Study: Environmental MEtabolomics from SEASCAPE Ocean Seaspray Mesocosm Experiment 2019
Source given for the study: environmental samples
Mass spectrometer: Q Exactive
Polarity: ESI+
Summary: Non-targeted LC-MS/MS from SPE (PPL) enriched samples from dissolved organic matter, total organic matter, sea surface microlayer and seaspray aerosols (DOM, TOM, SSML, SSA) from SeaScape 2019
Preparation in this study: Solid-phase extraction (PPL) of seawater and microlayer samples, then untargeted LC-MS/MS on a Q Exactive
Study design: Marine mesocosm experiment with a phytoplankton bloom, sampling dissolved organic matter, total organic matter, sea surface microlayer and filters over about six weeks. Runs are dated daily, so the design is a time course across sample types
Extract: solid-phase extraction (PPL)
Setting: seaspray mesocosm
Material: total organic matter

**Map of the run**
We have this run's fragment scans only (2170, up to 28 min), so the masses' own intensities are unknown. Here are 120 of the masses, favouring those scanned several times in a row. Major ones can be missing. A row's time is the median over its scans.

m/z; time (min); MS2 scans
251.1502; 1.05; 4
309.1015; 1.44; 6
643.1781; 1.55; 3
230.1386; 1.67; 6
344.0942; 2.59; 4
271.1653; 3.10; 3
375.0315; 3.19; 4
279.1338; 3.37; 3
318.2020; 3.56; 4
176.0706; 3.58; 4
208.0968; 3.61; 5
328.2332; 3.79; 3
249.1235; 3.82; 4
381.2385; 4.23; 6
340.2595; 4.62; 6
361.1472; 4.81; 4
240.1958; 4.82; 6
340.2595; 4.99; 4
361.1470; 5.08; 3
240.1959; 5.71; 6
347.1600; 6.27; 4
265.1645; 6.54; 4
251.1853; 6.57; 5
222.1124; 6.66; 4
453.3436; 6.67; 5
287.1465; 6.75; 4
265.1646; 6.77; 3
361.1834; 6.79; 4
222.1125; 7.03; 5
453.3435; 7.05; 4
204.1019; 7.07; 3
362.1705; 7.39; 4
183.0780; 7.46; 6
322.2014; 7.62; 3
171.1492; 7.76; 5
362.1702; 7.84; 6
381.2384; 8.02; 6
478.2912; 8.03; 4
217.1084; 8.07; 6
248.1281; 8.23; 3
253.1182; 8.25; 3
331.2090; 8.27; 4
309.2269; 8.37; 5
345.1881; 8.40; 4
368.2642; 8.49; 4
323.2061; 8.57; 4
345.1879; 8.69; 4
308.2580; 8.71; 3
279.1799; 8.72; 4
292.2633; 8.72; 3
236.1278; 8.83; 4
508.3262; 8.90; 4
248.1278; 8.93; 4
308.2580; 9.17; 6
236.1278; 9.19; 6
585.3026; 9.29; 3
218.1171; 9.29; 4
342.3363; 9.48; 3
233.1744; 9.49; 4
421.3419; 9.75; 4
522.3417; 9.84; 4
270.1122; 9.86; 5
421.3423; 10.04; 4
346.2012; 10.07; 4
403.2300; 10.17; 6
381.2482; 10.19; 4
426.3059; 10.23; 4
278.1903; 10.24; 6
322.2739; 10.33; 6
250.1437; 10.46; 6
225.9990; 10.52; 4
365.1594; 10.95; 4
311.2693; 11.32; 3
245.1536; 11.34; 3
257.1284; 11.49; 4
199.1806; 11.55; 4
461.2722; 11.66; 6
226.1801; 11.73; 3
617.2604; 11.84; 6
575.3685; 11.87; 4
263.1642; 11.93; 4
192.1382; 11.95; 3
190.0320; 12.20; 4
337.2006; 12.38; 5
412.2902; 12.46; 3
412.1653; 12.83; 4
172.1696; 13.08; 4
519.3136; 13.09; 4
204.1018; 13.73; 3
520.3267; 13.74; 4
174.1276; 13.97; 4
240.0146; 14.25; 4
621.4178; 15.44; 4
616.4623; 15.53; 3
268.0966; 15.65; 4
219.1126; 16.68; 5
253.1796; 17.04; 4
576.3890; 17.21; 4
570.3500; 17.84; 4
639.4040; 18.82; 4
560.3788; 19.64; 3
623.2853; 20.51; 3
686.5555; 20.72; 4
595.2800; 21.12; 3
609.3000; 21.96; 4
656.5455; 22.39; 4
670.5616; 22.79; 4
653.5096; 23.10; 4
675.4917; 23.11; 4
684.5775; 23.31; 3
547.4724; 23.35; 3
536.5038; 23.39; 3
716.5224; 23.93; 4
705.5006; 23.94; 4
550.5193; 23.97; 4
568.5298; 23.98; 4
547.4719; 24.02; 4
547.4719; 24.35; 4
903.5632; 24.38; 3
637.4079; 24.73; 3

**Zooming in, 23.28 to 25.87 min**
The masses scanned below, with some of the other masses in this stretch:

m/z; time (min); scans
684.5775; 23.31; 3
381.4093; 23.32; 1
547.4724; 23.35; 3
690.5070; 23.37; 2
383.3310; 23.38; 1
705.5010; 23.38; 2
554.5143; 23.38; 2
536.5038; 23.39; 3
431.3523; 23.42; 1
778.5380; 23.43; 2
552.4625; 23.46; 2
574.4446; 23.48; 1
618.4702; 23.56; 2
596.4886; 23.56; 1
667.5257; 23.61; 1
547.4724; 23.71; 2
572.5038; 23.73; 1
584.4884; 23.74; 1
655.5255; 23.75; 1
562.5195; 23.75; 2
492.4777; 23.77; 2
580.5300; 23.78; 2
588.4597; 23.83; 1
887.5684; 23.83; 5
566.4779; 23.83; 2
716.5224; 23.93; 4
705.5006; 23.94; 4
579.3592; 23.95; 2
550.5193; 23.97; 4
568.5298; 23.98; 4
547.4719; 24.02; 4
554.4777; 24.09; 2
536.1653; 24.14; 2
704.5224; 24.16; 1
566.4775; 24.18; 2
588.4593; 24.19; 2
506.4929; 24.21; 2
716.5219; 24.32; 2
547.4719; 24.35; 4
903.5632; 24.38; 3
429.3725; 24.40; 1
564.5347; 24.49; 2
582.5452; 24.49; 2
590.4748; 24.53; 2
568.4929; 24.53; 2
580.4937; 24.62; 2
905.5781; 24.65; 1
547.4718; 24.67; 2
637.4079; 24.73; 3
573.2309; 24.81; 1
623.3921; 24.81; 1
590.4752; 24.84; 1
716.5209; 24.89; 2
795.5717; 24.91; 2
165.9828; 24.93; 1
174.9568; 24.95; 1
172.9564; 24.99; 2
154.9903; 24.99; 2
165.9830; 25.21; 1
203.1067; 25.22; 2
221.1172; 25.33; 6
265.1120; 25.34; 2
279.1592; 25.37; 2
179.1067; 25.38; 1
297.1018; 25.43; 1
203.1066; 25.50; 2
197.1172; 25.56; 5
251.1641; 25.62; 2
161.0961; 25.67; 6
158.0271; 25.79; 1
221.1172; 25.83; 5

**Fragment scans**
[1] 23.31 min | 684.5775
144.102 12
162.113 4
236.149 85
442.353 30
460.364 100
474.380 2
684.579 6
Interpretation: DGTS 30:0, C40H77NO7, [M+H]+; DGTS or DGTA betaine lipid by its class-specific fragments. Only the total of carbons and double bonds is known.

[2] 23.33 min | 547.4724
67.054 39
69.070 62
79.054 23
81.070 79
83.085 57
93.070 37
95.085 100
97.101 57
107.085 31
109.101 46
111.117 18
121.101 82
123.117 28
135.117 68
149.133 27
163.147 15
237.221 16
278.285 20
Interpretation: Tentative composition C35H63O4+.

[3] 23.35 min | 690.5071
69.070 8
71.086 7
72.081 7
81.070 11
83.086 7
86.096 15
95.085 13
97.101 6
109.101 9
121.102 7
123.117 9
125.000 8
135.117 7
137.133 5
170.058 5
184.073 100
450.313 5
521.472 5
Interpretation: Lipid: PC 29:1 (C37H72NO8P, [M+H]+).

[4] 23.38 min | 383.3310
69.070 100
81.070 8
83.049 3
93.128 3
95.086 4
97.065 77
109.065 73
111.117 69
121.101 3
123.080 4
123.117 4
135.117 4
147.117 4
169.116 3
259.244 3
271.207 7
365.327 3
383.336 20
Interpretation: Likely formula C27H42O ([M+H]+, ion C27H43O+). Estimated probability 0.98. Likely class: Steroids and steroid derivatives.
Possible structures for C27H42O [M+H]+ (probability):
CC(C)CC=CC(C)C1CCC2C3CCC4=CC(=O)CCC4(C)C3CCC12C, p=0.26
CCC(C)C=CC(C)C1CCC2C3CCC4=CC(=O)CCC4(C)C3CCC12C, p=0.18
not listed, p=0.56

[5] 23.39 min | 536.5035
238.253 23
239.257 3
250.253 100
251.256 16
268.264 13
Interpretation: Peaks explained: 268.264 C17H34NO+, 250.253 C17H32N+, 238.253 C16H32N+. Composition C34H66NO3+; not identified further. Estimated probability 1.00. Likely class: Sphingolipids.

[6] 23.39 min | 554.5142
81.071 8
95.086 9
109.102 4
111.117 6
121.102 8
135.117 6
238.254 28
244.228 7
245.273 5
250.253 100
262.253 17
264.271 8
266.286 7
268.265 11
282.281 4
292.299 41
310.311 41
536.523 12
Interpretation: Fragments: 310.311 C20H40NO+, 292.299 C20H38N+, 262.253 C18H32N+, 250.253 C17H32N+. Likely the lipid Cer 34:1;O3 (C34H67NO4, [M+H]+). Estimated probability 0.79.

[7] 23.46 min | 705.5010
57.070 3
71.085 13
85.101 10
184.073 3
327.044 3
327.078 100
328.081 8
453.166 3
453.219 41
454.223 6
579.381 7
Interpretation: Fragment formulas: 453.219 C27H34O4P+, 327.078 C18H16O4P+. Tentative composition C45H70O4P+. Estimated probability 0.67.
Possible structures for C45H69O4P [M+H]+ (probability):
tris(2-nonylphenyl) phosphate, CCCCCCCCCc1ccccc1OP(=O)(Oc1ccccc1CCCCCCCCC)Oc1ccccc1CCCCCCCCC, p=0.09
tris[2-(7-methyloctyl)phenyl] phosphate, CC(C)CCCCCCc1ccccc1OP(=O)(Oc1ccccc1CCCCCCC(C)C)Oc1ccccc1CCCCCCC(C)C, p=0.07
tris(4-nonylphenyl) phosphate, CCCCCCCCCc1ccc(OP(=O)(Oc2ccc(CCCCCCCCC)cc2)Oc2ccc(CCCCCCCCC)cc2)cc1, p=0.07
CCCCCCC(C)(C)c1ccc(OP(=O)(Oc2ccc(C(C)(C)CCCCCC)cc2)Oc2ccc(C(C)(C)CCCCCC)cc2)cc1 (in silico), p=0.04
not listed, p=0.73

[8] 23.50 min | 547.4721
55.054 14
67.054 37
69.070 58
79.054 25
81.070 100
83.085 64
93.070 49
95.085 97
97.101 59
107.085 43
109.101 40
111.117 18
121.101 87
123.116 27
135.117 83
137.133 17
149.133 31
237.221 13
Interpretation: Tentative composition C35H63O4+.

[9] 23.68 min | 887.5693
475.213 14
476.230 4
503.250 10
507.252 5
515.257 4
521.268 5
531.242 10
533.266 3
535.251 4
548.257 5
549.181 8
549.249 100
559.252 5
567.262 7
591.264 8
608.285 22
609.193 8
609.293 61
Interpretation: Assigned product ions: 549.249 C33H33N4O4+, 475.213 C30H27N4O2+. Tentative composition C55H75N4O6+. Estimated probability 0.71.
Possible structures for C55H74N4O6 [M+H]+ (probability):
Bacteriochlorophyll B, CC=C1c2cc3[nH]c4c(c3C)C(=O)C(C(=O)OC)c4c3nc(cc4[nH]c(cc(n2)C1C)c(C(C)=O)c4C)C(C)C3CCC(=O)OCC=C(C)CCCC(C)CCCC(C)CCCC(C)C, p=0.43
C=Cc1c(C)c2cc3nc(c4c5[nH]c(cc6nc(cc1[nH]2)C1(C)OC61CC)c(C)c5C(=O)C4C(=O)OC)C(CCC(=O)OCC=C(C)CCCC(C)CCCC(C)CCCC(C)C)C3C, p=0.03
not listed, p=0.54

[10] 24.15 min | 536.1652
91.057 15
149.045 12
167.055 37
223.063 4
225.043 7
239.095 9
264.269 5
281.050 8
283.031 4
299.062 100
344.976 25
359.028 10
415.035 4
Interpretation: Reads as siloxane background ion. Estimated probability 0.95.

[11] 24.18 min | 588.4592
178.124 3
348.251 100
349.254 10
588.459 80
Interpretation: Likely formula C34H63NO5 ([M+Na]+, ion C34H63NNaO5+). Estimated probability 0.92. Likely class: Carboxylic acids and derivatives. This scan alone may not settle the call.
Possible structures for C34H63NO5 [M+Na]+ (probability):
CC(C)CCCCCCCC=CCCC(=O)OC(CCCCCCCCCCCC(C)C)CC(=O)NCC(=O)O, p=0.28
CCCCCC=CCCCCCCCC(=O)OC(CCCCCCCC)CCCCCCCC(=O)NCC(=O)O, p=0.13
2-[9-[(Z)-tetradec-9-enoyl]oxyoctadecanoylamino]acetic acid, CCCCC=CCCCCCCCC(=O)OC(CCCCCCCCC)CCCCCCCC(=O)NCC(=O)O, p=0.03
not listed, p=0.56

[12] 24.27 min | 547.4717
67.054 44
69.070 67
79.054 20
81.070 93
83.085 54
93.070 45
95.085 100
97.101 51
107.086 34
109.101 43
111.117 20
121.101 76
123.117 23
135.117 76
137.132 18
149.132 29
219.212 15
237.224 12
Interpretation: Peaks explained: 95.085 C7H11+, 81.070 C6H9+. Tentative composition C35H63O4+.

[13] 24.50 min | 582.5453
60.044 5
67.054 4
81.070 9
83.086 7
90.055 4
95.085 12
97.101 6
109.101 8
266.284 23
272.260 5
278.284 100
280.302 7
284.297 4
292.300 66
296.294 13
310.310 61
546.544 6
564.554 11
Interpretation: Likely formula C36H71NO4 ([M+H]+, ion C36H72NO4+). Estimated probability 0.98.

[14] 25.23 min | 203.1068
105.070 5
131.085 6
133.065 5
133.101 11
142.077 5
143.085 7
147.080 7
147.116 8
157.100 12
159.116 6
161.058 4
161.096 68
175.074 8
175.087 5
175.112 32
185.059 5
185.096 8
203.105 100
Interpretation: Composition C13H15O2+; not identified further. Estimated probability 1.00.

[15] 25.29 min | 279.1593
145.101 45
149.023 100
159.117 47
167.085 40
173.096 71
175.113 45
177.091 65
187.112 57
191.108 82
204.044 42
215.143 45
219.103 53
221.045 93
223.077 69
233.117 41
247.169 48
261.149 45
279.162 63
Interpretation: Composition C16H23O4+; not identified further. Estimated probability 0.98.

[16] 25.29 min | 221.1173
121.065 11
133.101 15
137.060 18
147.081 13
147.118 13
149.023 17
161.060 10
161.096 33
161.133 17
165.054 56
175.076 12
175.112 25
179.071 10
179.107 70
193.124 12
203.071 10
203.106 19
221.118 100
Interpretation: Assigned product ions: 179.107 C11H15O2+, 175.112 C12H15O+, 165.054 C9H9O3+, 161.096 C11H13O+. Composition C13H17O3+; not identified further. Estimated probability 1.00.

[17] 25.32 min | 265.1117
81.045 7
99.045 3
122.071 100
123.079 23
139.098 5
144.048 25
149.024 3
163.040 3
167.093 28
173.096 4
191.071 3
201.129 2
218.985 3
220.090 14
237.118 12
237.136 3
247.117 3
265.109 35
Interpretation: Peaks explained: 220.090 C11H14N3S+, 167.093 C7H11N4O+, 144.048 C6H10NOS+, 139.098 C6H11N4+, 122.071 C6H8N3+, 81.045 C4H5N2+. Composition C12H17N4OS+; not identified further. Estimated probability 1.00. Likely class: Diazines.

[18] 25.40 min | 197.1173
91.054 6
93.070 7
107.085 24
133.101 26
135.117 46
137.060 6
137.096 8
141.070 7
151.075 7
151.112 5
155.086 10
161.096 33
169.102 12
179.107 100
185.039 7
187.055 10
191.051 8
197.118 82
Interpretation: Level 3: C11H16O3 | [M+H]+ | Loliolide or isomer | CC1(C)CC(O)CC2(C)OC(=O)C=C12

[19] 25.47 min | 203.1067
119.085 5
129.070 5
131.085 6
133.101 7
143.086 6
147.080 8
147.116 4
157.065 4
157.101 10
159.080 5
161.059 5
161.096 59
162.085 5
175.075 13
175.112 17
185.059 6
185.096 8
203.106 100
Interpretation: Composition C13H15O2+; not identified further. Estimated probability 1.00.

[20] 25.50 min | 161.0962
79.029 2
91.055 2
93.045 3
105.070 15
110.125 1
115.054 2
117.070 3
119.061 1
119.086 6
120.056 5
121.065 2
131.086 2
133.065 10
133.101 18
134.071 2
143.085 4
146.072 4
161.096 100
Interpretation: Composition C11H13O+; not identified further. Estimated probability 1.00.

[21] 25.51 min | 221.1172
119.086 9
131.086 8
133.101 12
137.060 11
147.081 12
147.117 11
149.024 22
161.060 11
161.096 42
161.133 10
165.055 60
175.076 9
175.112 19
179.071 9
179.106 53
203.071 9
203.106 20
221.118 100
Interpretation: Composition C13H17O3+; not identified further. Estimated probability 1.00.

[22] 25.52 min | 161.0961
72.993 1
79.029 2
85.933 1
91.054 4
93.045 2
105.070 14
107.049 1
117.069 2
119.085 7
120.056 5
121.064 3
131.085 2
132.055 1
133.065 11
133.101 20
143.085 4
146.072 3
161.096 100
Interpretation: Fragment formulas: 133.101 C10H13+, 133.065 C9H9O+, 105.070 C8H9+. Composition C11H13O+; not identified further. Estimated probability 1.00.

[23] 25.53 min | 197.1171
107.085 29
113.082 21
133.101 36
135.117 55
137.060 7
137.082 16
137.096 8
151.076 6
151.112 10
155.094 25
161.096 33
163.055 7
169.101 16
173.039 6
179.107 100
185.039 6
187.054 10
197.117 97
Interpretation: Formula C11H16O3, ion [M+H]+. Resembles Loliolide (CC1(C)CC(O)CC2(C)OC(=O)C=C12) but not peak for peak; possibly an isomer.

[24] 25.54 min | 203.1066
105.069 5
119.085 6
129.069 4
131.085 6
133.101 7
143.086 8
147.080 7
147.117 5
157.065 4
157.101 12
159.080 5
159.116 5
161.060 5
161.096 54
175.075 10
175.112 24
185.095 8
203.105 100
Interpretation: Assigned product ions: 175.112 C12H15O+, 161.096 C11H13O+, 157.101 C12H13+. Composition C13H15O2+; not identified further. Estimated probability 1.00.

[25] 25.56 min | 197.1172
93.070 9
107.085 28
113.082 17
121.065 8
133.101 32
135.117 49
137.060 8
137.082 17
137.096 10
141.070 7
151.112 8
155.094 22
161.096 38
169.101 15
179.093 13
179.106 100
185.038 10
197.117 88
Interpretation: Formula C11H16O3, ion [M+H]+. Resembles Loliolide (CC1(C)CC(O)CC2(C)OC(=O)C=C12) but not peak for peak; possibly an isomer.

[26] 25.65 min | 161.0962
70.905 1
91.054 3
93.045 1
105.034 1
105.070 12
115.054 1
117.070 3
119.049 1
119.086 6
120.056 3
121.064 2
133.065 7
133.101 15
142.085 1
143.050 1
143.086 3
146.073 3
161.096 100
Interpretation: Composition C11H13O+; not identified further. Possibly formed in the source. Estimated probability 1.00.

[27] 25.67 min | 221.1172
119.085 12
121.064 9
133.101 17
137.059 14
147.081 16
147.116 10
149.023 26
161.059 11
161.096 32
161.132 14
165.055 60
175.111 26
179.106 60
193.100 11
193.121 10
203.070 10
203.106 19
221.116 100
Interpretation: Composition C13H17O3+; not identified further. Estimated probability 1.00.

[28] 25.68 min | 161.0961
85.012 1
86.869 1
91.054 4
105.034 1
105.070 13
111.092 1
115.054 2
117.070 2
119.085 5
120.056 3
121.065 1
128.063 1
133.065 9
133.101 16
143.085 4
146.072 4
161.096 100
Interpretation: Assigned ions: 133.101 C10H13+, 105.070 C8H9+. Composition C11H13O+; not identified further. Possibly formed in the source. Estimated probability 1.00.

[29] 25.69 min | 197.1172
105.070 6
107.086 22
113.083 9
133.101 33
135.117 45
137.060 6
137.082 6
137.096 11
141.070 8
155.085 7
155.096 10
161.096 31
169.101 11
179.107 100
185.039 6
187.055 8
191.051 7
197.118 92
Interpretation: Assigned product ions: 179.107 C11H15O2+, 161.096 C11H13O+, 135.117 C10H15+, 133.101 C10H13+. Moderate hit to Loliolide, CC1(C)CC(O)CC2(C)OC(=O)C=C12; C11H16O3 as [M+H]+. The formula is firmer than the structure.

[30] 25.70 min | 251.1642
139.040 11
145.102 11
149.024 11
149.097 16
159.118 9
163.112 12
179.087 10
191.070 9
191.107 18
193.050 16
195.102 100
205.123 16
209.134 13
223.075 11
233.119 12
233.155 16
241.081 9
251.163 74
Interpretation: Assigned ions: 205.123 C13H17O2+, 195.102 C11H15O3+, 191.107 C12H15O2+. Likely formula C15H22O3 ([M+H]+, ion C15H23O3+). Estimated probability 0.92.

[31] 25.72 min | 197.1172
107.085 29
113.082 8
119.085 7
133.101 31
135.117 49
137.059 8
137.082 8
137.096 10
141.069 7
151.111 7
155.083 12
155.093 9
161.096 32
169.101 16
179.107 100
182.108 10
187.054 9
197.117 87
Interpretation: Neutral losses: H2O (water) to 179.107, H4O2 (two waters) to 161.096. Level 3: C11H16O3 | [M+H]+ | Loliolide or isomer | C1(C)(C)CC(O)CC2(C)OC(=O)C=C12

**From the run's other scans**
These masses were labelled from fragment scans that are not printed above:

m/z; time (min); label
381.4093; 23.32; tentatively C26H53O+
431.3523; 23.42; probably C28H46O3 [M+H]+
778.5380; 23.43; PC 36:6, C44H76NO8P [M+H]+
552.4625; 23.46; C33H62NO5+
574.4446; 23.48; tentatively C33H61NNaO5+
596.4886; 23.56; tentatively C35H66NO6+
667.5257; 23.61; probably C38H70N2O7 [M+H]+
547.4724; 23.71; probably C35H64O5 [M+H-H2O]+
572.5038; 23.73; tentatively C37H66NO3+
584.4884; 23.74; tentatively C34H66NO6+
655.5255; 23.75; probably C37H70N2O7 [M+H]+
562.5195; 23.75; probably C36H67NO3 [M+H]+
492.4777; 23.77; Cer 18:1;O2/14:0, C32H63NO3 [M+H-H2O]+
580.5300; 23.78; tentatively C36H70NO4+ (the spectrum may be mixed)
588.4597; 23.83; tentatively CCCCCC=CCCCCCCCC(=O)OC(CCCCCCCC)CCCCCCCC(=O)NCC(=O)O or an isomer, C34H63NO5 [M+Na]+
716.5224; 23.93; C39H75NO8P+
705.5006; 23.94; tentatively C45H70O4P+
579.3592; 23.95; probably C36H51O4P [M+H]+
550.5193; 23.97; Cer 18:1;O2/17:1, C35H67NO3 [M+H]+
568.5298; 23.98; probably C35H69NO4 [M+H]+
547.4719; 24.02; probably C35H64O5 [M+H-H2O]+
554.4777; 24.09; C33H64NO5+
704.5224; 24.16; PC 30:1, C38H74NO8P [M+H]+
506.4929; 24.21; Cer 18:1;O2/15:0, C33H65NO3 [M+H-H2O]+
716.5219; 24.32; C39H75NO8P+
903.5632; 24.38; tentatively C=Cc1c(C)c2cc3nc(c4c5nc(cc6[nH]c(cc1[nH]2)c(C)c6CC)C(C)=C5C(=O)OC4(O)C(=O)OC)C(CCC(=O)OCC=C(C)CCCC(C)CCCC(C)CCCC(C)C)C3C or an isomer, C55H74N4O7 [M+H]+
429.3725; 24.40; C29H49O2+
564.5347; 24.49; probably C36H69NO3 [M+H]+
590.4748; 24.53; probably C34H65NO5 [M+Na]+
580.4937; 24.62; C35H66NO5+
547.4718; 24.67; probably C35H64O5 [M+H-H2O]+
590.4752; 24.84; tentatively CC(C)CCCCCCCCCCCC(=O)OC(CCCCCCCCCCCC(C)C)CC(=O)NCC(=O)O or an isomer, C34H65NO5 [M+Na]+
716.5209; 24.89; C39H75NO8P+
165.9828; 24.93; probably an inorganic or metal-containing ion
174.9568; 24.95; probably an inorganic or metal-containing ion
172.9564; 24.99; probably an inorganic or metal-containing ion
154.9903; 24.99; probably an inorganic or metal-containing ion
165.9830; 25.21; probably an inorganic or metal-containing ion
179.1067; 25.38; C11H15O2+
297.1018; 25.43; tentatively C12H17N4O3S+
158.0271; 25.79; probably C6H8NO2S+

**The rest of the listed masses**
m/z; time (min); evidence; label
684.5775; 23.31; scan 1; DGTS 30:0, C40H77NO7 [M+H]+
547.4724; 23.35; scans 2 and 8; tentatively C35H63O4+
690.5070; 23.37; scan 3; PC 29:1, C37H72NO8P [M+H]+
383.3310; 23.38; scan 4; probably C27H42O [M+H]+
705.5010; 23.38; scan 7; tentatively C45H70O4P+
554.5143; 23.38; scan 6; likely Cer 34:1;O3, C34H67NO4 [M+H]+
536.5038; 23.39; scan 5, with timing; probably [M+H-H2O]+ of the molecule that gives 554.5143 (likely Cer 34:1;O3)
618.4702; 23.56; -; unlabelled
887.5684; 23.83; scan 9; tentatively C55H75N4O6+
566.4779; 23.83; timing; probably [M+H]+ of the molecule that gives 588.4597 (C34H63NO5)
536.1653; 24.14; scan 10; probably a siloxane background ion
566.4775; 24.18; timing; probably [M+H]+ of the molecule that gives 588.4593 (C34H63NO5)
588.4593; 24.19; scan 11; probably C34H63NO5 [M+Na]+
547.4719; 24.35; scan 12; tentatively C35H63O4+
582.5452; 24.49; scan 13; probably C36H71NO4 [M+H]+
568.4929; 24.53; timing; probably [M+H]+ of the molecule that gives 590.4748 (C34H65NO5)
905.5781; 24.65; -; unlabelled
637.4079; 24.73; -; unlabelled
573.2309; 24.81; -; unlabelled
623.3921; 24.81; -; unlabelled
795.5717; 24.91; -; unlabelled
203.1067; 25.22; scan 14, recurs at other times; C13H15O2+ (perhaps background, or a peak's tail)
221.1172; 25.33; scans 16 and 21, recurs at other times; C13H17O3+ (perhaps background, or a peak's tail)
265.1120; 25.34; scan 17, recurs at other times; C12H17N4OS+ (perhaps background, or a peak's tail)
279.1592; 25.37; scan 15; C16H23O4+
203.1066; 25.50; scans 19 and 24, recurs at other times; C13H15O2+ (perhaps background, or a peak's tail)
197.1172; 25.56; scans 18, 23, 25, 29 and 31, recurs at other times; tentatively Loliolide or an isomer, C11H16O3 [M+H]+ (perhaps background, or a peak's tail)
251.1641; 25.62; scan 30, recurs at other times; probably C15H22O3 [M+H]+ (perhaps background, or a peak's tail)
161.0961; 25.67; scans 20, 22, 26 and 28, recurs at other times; C11H13O+ (perhaps background, or a peak's tail)
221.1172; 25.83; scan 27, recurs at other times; C13H17O3+ (perhaps background, or a peak's tail)

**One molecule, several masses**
- At 23.38 min, 2 masses probably come from one molecule, likely Cer 34:1;O3 (C34H67NO4): 554.5143 [M+H]+ and 536.5038 [M+H-H2O]+.
- At 23.83 min, 2 masses probably come from one molecule, tentatively CCCCCC=CCCCCCCCC(=O)OC(CCCCCCCC)CCCCCCCC(=O)NCC(=O)O or an isomer (C34H63NO5): 588.4597 [M+Na]+ and 566.4779 [M+H]+.
- At 24.19 min, 2 masses probably come from one molecule, C34H63NO5: 588.4593 [M+Na]+ and 566.4775 [M+H]+.
- At 24.53 min, 2 masses probably come from one molecule, C34H65NO5: 590.4748 [M+Na]+ and 568.4929 [M+H]+.